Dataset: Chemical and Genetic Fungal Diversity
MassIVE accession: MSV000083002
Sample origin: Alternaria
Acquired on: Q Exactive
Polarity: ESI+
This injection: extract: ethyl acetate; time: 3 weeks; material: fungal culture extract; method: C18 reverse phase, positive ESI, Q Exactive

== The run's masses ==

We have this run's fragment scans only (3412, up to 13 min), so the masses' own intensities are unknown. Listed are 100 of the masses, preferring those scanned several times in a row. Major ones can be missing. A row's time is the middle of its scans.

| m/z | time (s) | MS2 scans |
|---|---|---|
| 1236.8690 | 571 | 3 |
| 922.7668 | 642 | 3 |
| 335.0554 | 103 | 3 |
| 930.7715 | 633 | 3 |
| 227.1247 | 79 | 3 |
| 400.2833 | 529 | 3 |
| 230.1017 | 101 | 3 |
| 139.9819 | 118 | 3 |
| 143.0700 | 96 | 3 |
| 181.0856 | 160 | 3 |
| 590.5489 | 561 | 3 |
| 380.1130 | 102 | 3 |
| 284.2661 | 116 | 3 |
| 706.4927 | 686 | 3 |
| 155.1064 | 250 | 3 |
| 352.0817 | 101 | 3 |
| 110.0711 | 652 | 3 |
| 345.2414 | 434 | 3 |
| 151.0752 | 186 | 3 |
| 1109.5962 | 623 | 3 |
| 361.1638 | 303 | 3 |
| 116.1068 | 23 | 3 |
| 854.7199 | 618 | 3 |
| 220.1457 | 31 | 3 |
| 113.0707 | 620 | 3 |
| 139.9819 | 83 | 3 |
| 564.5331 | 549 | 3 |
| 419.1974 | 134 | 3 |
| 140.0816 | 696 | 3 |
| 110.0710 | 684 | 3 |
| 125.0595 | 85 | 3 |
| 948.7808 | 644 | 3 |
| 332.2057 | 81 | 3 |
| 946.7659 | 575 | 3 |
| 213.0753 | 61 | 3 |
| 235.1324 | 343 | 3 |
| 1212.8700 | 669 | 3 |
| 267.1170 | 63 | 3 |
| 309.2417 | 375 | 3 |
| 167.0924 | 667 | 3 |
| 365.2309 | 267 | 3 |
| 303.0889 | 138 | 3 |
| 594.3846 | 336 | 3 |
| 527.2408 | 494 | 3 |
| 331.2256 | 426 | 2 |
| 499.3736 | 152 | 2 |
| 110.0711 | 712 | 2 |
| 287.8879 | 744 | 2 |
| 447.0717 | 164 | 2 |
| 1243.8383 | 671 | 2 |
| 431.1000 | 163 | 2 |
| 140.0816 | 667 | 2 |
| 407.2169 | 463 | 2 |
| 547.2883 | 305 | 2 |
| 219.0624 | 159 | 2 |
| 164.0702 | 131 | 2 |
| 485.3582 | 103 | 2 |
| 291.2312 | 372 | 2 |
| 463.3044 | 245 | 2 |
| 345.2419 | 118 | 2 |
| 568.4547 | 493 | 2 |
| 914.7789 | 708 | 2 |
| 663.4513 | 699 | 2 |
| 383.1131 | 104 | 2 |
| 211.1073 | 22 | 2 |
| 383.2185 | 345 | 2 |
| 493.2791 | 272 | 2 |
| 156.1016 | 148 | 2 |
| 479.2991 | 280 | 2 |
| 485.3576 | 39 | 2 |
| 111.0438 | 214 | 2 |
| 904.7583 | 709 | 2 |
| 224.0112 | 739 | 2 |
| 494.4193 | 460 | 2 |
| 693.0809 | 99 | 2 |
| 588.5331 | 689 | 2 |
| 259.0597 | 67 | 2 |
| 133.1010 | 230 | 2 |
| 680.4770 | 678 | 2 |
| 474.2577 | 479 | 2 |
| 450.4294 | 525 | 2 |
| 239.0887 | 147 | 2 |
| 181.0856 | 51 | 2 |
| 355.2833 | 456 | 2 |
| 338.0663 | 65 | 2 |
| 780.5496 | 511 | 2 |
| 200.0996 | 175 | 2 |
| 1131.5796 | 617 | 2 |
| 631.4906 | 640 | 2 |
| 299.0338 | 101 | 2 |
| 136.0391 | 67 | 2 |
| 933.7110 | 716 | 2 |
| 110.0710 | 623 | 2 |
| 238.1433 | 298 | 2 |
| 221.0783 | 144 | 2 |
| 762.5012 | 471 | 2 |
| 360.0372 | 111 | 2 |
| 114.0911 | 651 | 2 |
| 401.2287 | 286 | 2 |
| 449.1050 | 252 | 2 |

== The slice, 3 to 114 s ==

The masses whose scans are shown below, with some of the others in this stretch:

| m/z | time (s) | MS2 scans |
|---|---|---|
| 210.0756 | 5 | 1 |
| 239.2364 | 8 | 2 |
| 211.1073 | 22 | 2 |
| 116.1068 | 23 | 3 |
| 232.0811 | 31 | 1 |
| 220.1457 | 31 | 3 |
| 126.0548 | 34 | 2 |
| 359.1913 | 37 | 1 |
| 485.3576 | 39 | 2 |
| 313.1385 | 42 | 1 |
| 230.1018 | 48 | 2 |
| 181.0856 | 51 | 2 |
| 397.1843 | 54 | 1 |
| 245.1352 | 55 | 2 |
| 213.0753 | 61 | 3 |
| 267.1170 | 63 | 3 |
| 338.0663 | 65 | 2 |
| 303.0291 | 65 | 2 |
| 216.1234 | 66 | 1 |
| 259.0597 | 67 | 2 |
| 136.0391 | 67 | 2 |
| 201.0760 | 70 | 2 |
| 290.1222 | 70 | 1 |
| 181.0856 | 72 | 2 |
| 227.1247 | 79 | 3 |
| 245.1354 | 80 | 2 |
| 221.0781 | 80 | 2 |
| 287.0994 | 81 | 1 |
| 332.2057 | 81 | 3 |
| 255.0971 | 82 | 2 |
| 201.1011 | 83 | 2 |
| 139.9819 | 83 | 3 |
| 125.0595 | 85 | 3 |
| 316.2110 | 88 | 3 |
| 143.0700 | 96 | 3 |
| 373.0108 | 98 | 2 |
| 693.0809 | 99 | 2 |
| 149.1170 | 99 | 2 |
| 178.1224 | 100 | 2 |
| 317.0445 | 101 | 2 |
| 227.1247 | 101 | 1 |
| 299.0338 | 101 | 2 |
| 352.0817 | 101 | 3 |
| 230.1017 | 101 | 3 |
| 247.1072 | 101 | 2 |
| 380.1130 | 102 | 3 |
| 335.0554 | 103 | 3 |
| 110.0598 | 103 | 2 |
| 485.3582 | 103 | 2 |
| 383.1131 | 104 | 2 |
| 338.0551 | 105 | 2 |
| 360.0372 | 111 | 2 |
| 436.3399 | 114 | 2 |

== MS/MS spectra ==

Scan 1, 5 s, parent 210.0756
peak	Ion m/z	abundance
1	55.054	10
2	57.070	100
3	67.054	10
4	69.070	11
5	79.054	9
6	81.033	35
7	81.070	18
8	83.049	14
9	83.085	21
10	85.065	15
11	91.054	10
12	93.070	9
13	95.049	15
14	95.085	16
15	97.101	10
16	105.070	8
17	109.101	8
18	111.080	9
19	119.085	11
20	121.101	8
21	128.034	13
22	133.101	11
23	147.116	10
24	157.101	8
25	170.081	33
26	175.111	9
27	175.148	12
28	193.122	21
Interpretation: Best ion formula, uncertain: C10H12NO4+.
Fragment ions: m/z 55.054 C4H7+; m/z 57.070 C4H9+; m/z 67.054 C5H7+; m/z 69.070 C5H9+; m/z 79.054 C6H7+; m/z 81.033 C5H5O+; m/z 81.070 C6H9+; m/z 83.049 C5H7O+; m/z 85.065 C5H9O+; m/z 91.054 C7H7+; m/z 93.070 C7H9+; m/z 95.049 C6H7O+; m/z 95.085 C7H11+; m/z 105.070 C8H9+; m/z 111.080 C7H11O+ (loss of C3HNO3); m/z 119.085 C9H11+ (loss of CHNO4); m/z 128.034 C5H6NO3+ (loss of C5H6O)

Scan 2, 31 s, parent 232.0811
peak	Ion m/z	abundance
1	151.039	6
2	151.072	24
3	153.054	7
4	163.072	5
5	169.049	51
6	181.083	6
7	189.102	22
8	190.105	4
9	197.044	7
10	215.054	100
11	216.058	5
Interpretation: Ion C9H14NO6+, likely [M+NH4]+ of C9H10O6; structure open.
Fragment ions: m/z 151.039 C8H7O3+; m/z 153.054 C8H9O3+ (loss of CH5NO3); m/z 169.049 C8H9O4+ (loss of CH5NO2); m/z 197.044 C9H9O5+ (loss of H2O + NH3); m/z 215.054 C9H11O6+ (loss of NH3)

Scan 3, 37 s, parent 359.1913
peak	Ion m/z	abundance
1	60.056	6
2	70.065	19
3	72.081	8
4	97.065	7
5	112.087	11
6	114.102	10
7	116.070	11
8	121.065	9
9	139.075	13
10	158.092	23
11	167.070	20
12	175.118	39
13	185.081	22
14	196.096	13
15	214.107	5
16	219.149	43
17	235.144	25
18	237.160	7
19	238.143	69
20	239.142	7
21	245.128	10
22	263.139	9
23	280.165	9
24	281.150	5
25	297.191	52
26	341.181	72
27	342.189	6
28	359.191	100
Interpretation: Ion C15H27N4O6+, likely [M+H]+ of C15H26N4O6; structure open.
Fragment ions: m/z 70.065 C4H8N+; m/z 72.081 C4H10N+; m/z 97.065 C6H9O+; m/z 112.087 C5H10N3+; m/z 114.102 C5H12N3+; m/z 116.070 C5H10NO2+; m/z 121.065 C8H9O+; m/z 139.075 C8H11O2+; m/z 158.092 C6H12N3O2+; m/z 167.070 C9H11O3+; m/z 175.118 C6H15N4O2+; m/z 185.081 C9H13O4+; m/z 196.096 C10H14NO3+; m/z 214.107 C10H16NO4+; m/z 219.149 C13H19N2O+; m/z 235.144 C13H19N2O2+; m/z 237.160 C13H21N2O2+; m/z 238.143 C13H20NO3+; m/z 245.128 C14H17N2O2+; m/z 263.139 C14H19N2O3+; m/z 280.165 C14H22N3O3+ (loss of CH5NO3); m/z 281.150 C14H21N2O4+ (loss of CH6N2O2); m/z 297.191 C14H25N4O3+ (loss of CH2O3); m/z 341.181 C15H25N4O5+ (loss of H2O); m/z 359.191 C15H27N4O6+ (precursor)

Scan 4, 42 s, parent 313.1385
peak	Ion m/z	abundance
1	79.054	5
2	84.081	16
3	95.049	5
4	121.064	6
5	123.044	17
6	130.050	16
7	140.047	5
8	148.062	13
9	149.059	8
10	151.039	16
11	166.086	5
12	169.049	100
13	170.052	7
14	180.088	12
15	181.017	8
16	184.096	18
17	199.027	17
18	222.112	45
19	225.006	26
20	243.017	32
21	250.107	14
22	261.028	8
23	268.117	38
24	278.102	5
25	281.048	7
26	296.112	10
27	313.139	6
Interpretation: Best ion formula, uncertain: C14H21N2O6+.
Fragment ions: m/z 79.054 C6H7+; m/z 84.081 C5H10N+; m/z 95.049 C6H7O+; m/z 121.064 C8H9O+; m/z 123.044 C7H7O2+; m/z 130.050 C5H8NO3+; m/z 149.059 C9H9O2+; m/z 151.039 C8H7O3+; m/z 166.086 C9H12NO2+; m/z 169.049 C8H9O4+; m/z 184.096 C9H14NO3+; m/z 222.112 C12H16NO3+ (loss of C2H5NO3); m/z 250.107 C13H16NO4+ (loss of CH5NO2); m/z 268.117 C13H18NO5+ (loss of CH3NO); m/z 278.102 C14H16NO5+ (loss of H2O + NH3); m/z 296.112 C14H18NO6+ (loss of NH3); m/z 313.139 C14H21N2O6+ (precursor)

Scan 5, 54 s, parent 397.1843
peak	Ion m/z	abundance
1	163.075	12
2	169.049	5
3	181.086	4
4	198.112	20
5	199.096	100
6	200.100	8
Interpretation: The ion is C20H29O8+.
Fragment ions: m/z 163.075 C10H11O2+; m/z 169.049 C8H9O4+; m/z 181.086 C10H13O3+; m/z 199.096 C10H15O4+

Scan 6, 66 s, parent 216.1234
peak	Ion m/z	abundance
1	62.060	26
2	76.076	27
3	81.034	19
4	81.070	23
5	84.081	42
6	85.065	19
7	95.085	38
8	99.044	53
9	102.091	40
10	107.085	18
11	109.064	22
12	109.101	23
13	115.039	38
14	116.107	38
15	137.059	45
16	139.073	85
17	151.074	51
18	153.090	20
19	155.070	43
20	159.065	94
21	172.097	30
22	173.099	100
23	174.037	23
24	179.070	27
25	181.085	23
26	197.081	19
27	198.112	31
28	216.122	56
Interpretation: Best ion formula, uncertain: C10H18NO4+.
Fragment ions: m/z 81.034 C5H5O+; m/z 81.070 C6H9+; m/z 85.065 C5H9O+; m/z 95.085 C7H11+; m/z 99.044 C5H7O2+; m/z 107.085 C8H11+; m/z 109.064 C7H9O+; m/z 109.101 C8H13+; m/z 115.039 C5H7O3+; m/z 137.059 C8H9O2+; m/z 153.090 C9H13O2+ (loss of CH5NO2); m/z 155.070 C8H11O3+ (loss of C2H7NO); m/z 159.065 C7H11O4+ (loss of C3H7N); m/z 172.097 C8H14NO3+ (loss of C2H4O); m/z 181.085 C10H13O3+ (loss of H2O + NH3); m/z 198.112 C10H16NO3+ (loss of H2O); m/z 216.122 C10H18NO4+ (precursor)

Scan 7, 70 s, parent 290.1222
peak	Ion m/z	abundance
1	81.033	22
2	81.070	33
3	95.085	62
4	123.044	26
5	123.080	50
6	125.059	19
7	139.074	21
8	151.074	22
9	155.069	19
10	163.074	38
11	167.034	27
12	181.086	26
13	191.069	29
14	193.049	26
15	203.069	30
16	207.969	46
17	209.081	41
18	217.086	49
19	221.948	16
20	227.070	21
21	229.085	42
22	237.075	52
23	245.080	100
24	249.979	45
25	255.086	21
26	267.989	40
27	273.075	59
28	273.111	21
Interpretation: Precursor loses H2O + NH3 to 255.086. Fragments with one fitting formula: 125.059 C7H9O2+, 123.080 C8H11O+, 123.044 C7H7O2+, 95.085 C7H11+, 81.070 C6H9+, 81.033 C5H5O+.

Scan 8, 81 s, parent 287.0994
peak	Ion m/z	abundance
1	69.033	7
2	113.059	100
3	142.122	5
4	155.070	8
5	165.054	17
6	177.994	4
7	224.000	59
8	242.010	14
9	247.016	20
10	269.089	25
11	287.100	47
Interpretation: Best ion formula, uncertain: C13H16N2NaO4+.
Fragment ions: m/z 69.033 C4H5O+; m/z 113.059 C6H9O2+; m/z 155.070 C8H11O3+; m/z 165.054 C9H9O3+; m/z 269.089 C13H14N2NaO3+ (loss of H2O); m/z 287.100 C13H16N2NaO4+ (precursor)
Structure candidates for C13H16N2O4 [M+Na]+, most likely first: 31% 2-(2-methylprop-2-enoyloxy)ethyl 3,5-diaminobenzoate, C=C(C)C(=O)OCCOC(=O)c1cc(N)cc(N)c1; 69% other

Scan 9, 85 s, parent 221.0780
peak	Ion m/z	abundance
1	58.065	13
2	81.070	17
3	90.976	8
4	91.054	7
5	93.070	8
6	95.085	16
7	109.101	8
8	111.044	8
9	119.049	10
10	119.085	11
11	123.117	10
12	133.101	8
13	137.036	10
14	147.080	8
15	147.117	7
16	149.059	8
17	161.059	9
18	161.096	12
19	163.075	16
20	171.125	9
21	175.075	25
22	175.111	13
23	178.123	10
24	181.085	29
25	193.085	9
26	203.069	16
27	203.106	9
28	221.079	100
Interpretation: Ion C10H14NaO4+, likely [M+Na]+ of C10H14O4; structure open. This ion alone may not settle the call.
Fragment ions: m/z 81.070 C6H9+; m/z 91.054 C7H7+; m/z 93.070 C7H9+; m/z 95.085 C7H11+; m/z 109.101 C8H13+; m/z 111.044 C6H7O2+; m/z 119.049 C8H7O+; m/z 119.085 C9H11+; m/z 147.080 C10H11O+; m/z 149.059 C9H9O2+; m/z 161.059 C10H9O2+; m/z 163.075 C10H11O2+; m/z 181.085 C10H13O3+ (loss of HNaO); m/z 221.079 C10H14NaO4+ (precursor)

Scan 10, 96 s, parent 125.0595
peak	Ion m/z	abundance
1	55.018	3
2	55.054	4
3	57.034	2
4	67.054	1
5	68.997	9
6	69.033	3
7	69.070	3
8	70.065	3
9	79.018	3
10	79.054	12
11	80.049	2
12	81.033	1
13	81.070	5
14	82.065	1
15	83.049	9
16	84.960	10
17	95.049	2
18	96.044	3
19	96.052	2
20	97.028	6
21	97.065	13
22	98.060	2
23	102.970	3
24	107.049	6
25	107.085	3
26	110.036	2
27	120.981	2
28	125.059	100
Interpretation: Precursor loses CO to 97.065, C2H2O to 83.049, CH2O2 to 79.054, C4H8 to 68.997. Fragments with one fitting formula: 107.049 C7H7O+, 97.065 C6H9O+, 97.028 C5H5O2+, 96.044 C5H6NO+, 95.049 C6H7O+, 83.049 C5H7O+, 81.070 C6H9+, 81.033 C5H5O+, 80.049 C5H6N+, 79.054 C6H7+, 79.018 C5H3O+, 69.070 C5H9+, 69.033 C4H5O+, 67.054 C5H7+, 57.034 C3H5O+, 55.054 C4H7+, 55.018 C3H3O+.

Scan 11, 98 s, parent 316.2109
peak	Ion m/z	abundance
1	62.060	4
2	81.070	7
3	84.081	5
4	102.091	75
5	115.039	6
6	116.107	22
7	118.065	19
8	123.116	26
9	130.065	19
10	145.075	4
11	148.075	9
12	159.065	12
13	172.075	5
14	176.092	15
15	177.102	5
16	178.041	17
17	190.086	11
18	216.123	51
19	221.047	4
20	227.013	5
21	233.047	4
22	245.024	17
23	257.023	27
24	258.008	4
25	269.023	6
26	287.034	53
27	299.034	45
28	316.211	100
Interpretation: Tentatively COC(=O)CCC(=O)OCCN1C(C)(C)CC(O)CC1(C)C or a related isomer (C16H29NO5, [M+H]+).
Fragment ions: m/z 62.060 C2H8NO+; m/z 81.070 C6H9+; m/z 84.081 C5H10N+; m/z 102.091 C5H12NO+; m/z 115.039 C5H7O3+; m/z 116.107 C6H14NO+; m/z 118.065 C8H8N+; m/z 123.116 C9H15+; m/z 130.065 C9H8N+; m/z 148.075 C9H10NO+; m/z 159.065 C7H11O4+; m/z 172.075 C11H10NO+; m/z 176.092 C7H14NO4+; m/z 216.123 C10H18NO4+; m/z 316.211 C16H30NO5+ (precursor)
Structure candidates for C16H29NO5 [M+H]+, most likely first: 12% COC(=O)CCC(=O)OCCN1C(C)(C)CC(O)CC1(C)C; 3% C=C(CC(=O)OC)OOCCN1C(C)(C)CC(O)CC1(C)C; 85% other

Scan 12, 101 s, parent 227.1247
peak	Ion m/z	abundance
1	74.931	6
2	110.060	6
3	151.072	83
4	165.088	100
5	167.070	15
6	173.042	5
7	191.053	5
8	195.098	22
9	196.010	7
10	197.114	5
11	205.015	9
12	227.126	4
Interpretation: Precursor loses CH4O to 195.098.

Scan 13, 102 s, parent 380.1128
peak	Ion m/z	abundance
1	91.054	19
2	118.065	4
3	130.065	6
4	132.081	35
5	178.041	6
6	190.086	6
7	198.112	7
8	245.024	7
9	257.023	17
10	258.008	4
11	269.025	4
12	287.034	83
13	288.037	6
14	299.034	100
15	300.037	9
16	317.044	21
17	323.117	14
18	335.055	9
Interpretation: Fragments with one fitting formula: 132.081 C9H10N+, 130.065 C9H8N+, 91.054 C7H7+. Commonly read as 91.054 (benzyl or tropylium), though other structures fit. Tentative formulas, best first: C16H23NNaO6S+ 0.12.

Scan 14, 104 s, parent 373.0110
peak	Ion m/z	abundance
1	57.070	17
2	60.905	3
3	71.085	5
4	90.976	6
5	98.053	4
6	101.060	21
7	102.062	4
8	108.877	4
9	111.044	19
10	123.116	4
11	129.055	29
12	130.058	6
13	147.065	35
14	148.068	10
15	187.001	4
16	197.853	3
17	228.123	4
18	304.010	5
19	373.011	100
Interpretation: Ion C13H16Cl2KN2O4+, likely [M+K]+ of C13H16Cl2N2O4; structure open. This ion alone may not settle the call.
Fragment ions: m/z 57.070 C4H9+; m/z 71.085 C5H11+; m/z 101.060 C5H9O2+; m/z 111.044 C6H7O2+; m/z 123.116 C9H15+; m/z 129.055 C6H9O3+; m/z 147.065 C6H11O4+; m/z 373.011 C13H16Cl2KN2O4+ (precursor)

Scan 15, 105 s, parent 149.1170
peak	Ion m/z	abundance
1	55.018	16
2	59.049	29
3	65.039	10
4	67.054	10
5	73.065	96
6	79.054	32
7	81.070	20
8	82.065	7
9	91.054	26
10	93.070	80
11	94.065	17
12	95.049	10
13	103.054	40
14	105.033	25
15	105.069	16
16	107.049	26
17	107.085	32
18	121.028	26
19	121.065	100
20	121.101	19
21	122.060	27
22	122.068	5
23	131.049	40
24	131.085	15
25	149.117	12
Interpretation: Ion C7H17O3+, likely [M+H]+ of C7H16O3; structure open.

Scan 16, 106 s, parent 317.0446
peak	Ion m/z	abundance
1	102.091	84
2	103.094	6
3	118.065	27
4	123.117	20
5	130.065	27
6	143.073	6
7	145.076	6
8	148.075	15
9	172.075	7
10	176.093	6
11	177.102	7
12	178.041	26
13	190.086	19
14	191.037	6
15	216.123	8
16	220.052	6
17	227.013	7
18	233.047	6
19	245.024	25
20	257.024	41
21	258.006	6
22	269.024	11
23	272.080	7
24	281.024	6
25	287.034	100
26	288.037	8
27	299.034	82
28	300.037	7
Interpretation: Ion C13H15Cl2N2O3+, likely [M+H]+ of C13H14Cl2N2O3; structure open.
Fragment ions: m/z 102.091 C5H12NO+; m/z 118.065 C8H8N+; m/z 123.117 C9H15+; m/z 130.065 C9H8N+; m/z 145.076 C9H9N2+; m/z 148.075 C9H10NO+; m/z 172.075 C11H10NO+; m/z 177.102 C10H13N2O+; m/z 178.041 C10H9ClN+; m/z 190.086 C11H12NO2+; m/z 191.037 C10H8ClN2+; m/z 220.052 C12H11ClNO+ (loss of CH4ClNO2); m/z 227.013 C10H9Cl2N2+ (loss of C3H6O3); m/z 233.047 C12H10ClN2O+; m/z 245.024 C10H11Cl2N2O+ (loss of C3H4O2); m/z 257.024 C11H11Cl2N2O+ (loss of C2H4O2); m/z 269.024 C12H11Cl2N2O+ (loss of CH4O2); m/z 281.024 C13H11Cl2N2O+ (loss of 2 H2O); m/z 287.034 C12H13Cl2N2O2+ (loss of CH2O); m/z 299.034 C13H13Cl2N2O2+ (loss of H2O)

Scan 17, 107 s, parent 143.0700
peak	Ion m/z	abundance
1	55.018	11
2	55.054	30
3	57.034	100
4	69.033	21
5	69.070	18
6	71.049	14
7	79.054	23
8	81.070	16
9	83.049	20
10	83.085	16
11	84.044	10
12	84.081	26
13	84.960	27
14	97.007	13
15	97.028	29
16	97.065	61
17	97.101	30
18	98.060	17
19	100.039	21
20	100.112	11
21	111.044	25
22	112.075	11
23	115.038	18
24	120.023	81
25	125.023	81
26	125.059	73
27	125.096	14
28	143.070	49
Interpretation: Precursor loses H2O to 125.059, CH4O to 111.044, CH2O2 to 97.065, C2H6O to 97.028. Fragments with one fitting formula: 125.059 C7H9O2+, 115.038 C5H7O3+, 111.044 C6H7O2+, 100.039 C4H6NO2+, 98.060 C5H8NO+, 97.065 C6H9O+, 97.028 C5H5O2+, 84.044 C4H6NO+, 83.085 C6H11+, 83.049 C5H7O+, 81.070 C6H9+, 79.054 C6H7+, 71.049 C4H7O+, 69.070 C5H9+, 69.033 C4H5O+, 57.034 C3H5O+, 55.054 C4H7+, 55.018 C3H3O+.

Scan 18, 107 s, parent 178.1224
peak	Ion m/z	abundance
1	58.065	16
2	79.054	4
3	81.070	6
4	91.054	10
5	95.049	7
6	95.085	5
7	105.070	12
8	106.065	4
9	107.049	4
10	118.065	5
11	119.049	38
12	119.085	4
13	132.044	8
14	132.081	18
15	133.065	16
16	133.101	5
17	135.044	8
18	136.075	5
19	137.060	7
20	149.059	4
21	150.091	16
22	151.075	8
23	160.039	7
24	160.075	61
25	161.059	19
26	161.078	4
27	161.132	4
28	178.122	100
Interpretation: The ion is C11H16NO+. A better scan would help confirm this.
Fragment ions: m/z 58.065 C3H8N+; m/z 79.054 C6H7+ (loss of C5H9NO); m/z 81.070 C6H9+ (loss of C5H7NO); m/z 91.054 C7H7+ (loss of C4H9NO); m/z 95.049 C6H7O+ (loss of C5H9N); m/z 95.085 C7H11+ (loss of C4H5NO); m/z 105.070 C8H9+ (loss of C3H7NO); m/z 106.065 C7H8N+ (loss of C4H8O); m/z 107.049 C7H7O+ (loss of C4H9N); m/z 118.065 C8H8N+ (loss of C3H8O); m/z 119.049 C8H7O+ (loss of C3H9N); m/z 119.085 C9H11+ (loss of C2H5NO); m/z 132.081 C9H10N+ (loss of C2H6O); m/z 133.065 C9H9O+ (loss of C2H7N); m/z 133.101 C10H13+ (loss of CH3NO); m/z 136.075 C8H10NO+ (loss of C3H6); m/z 150.091 C9H12NO+ (loss of C2H4); m/z 178.122 C11H16NO+ (precursor)
Structure candidates for C11H16NO [M]+, most likely first: 20% (2-formylphenyl)methyl-trimethylazanium, C[N+](C)(C)Cc1ccccc1C=O; 3% trimethyl(phenacyl)azanium, C[N+](C)(C)CC(=O)c1ccccc1; 77% other

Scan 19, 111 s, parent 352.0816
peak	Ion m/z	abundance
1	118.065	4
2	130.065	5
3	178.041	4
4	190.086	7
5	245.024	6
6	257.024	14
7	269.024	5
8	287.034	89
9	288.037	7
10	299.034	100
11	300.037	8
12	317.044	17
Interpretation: Elutes with scan 14, and the two masses fit one molecule, C13H16Cl2N2O4, as [M+K]+ there and [M+NH4]+ here. [M+NH4]+ of C13H16Cl2N2O4; best candidate, uncertain: CC(=O)Nc1ccc(C(O)C(CO)NC(=O)C(Cl)Cl)cc1.
Fragment ions: m/z 118.065 C8H8N+; m/z 130.065 C9H8N+; m/z 178.041 C10H9ClN+; m/z 190.086 C11H12NO2+; m/z 245.024 C10H11Cl2N2O+; m/z 257.024 C11H11Cl2N2O+; m/z 269.024 C12H11Cl2N2O+; m/z 287.034 C12H13Cl2N2O2+; m/z 299.034 C13H13Cl2N2O2+ (loss of 2 H2O + NH3); m/z 317.044 C13H15Cl2N2O3+ (loss of H2O + NH3)
Structure candidates for C13H16Cl2N2O4 [M+NH4]+, most likely first: 67% CC(=O)Nc1ccc(C(O)C(CO)NC(=O)C(Cl)Cl)cc1; 3% CC(=O)Nc1cccc(C(O)C(CO)NC(=O)C(Cl)Cl)c1 (in silico); 30% other

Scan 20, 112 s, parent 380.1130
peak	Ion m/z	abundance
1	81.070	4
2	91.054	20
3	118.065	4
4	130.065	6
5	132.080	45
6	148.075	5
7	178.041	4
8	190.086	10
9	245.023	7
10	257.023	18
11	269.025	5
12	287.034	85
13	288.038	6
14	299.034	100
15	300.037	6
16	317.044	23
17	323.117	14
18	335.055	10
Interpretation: Fragments with one fitting formula: 132.080 C9H10N+, 130.065 C9H8N+, 91.054 C7H7+. Commonly read as 91.054 (benzyl or tropylium), though other structures fit. Tentative formulas, best first: C21H18NO6+ 0.12.

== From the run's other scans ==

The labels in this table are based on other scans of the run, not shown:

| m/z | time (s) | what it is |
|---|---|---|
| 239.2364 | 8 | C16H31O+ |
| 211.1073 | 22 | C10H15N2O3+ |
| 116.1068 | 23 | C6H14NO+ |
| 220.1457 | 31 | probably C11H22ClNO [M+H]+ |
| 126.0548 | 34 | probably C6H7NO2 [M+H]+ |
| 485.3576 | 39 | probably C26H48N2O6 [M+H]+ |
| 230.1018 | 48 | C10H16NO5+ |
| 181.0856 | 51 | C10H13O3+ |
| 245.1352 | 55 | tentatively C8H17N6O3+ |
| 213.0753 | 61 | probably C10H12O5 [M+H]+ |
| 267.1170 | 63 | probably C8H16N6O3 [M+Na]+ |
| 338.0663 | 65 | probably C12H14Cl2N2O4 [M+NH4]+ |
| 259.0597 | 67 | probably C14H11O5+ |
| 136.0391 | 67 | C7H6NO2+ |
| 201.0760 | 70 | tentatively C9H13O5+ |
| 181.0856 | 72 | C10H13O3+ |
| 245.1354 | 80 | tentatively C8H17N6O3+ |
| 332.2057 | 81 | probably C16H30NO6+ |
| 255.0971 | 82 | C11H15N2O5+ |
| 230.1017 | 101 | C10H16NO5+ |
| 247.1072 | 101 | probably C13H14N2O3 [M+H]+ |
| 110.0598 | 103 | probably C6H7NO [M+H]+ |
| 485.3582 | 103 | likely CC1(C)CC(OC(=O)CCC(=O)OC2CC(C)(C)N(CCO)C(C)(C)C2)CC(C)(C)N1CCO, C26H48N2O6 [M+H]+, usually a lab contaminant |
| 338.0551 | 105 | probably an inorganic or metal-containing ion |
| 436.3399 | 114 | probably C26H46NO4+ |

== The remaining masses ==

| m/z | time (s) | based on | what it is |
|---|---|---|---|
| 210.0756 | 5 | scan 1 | tentatively C10H12NO4+ |
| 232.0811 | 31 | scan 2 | probably C9H10O6 [M+NH4]+ |
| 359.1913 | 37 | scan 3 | probably C15H26N4O6 [M+H]+ |
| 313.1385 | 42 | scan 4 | tentatively C14H21N2O6+ |
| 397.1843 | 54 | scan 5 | C20H29O8+ |
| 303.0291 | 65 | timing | probably [M+H-H2O]+ of the molecule that gives 338.0663 (C12H14Cl2N2O4) |
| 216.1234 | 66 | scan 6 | tentatively C10H18NO4+ |
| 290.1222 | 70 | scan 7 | unknown |
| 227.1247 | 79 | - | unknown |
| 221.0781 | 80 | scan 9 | probably C10H14O4 [M+Na]+ |
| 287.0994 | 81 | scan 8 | tentatively C13H16N2NaO4+ |
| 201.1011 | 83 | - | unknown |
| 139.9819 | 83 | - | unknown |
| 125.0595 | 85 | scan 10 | unknown |
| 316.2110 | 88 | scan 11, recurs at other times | tentatively COC(=O)CCC(=O)OCCN1C(C)(C)CC(O)CC1(C)C or an isomer, C16H29NO5 [M+H]+, usually a lab contaminant (perhaps background, or a peak's tail) |
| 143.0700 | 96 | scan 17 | unknown |
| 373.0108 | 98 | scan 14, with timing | probably [M+K]+ of the molecule that gives 352.0817 (tentatively CC(=O)Nc1ccc(C(O)C(CO)NC(=O)C(Cl)Cl)cc1) |
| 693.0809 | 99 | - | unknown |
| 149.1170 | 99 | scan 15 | probably C7H16O3 [M+H]+ |
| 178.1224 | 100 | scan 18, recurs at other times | probably C11H16NO+ (perhaps background, or a peak's tail) |
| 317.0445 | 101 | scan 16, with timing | probably [M+H-H2O]+ of the molecule that gives 352.0817 (tentatively CC(=O)Nc1ccc(C(O)C(CO)NC(=O)C(Cl)Cl)cc1) |
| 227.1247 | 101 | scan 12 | unknown |
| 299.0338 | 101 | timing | probably [M+H-2H2O]+ of the molecule that gives 352.0817 (tentatively CC(=O)Nc1ccc(C(O)C(CO)NC(=O)C(Cl)Cl)cc1) |
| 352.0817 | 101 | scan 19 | tentatively CC(=O)Nc1ccc(C(O)C(CO)NC(=O)C(Cl)Cl)cc1, C13H16Cl2N2O4 [M+NH4]+ |
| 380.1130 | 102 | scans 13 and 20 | unknown |
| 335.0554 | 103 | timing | probably [M+H]+ of the molecule that gives 352.0817 (tentatively CC(=O)Nc1ccc(C(O)C(CO)NC(=O)C(Cl)Cl)cc1) |
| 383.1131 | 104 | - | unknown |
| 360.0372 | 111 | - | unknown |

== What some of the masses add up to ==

- At 65 s, 2 masses probably come from one molecule, C12H14Cl2N2O4: 338.0663 [M+NH4]+ and 303.0291 [M+H-H2O]+.
- At 101 s, 5 masses probably come from one molecule, tentatively CC(=O)Nc1ccc(C(O)C(CO)NC(=O)C(Cl)Cl)cc1 (C13H16Cl2N2O4): 352.0817 [M+NH4]+, 335.0554 [M+H]+, 373.0108 [M+K]+, 317.0445 [M+H-H2O]+ and 299.0338 [M+H-2H2O]+.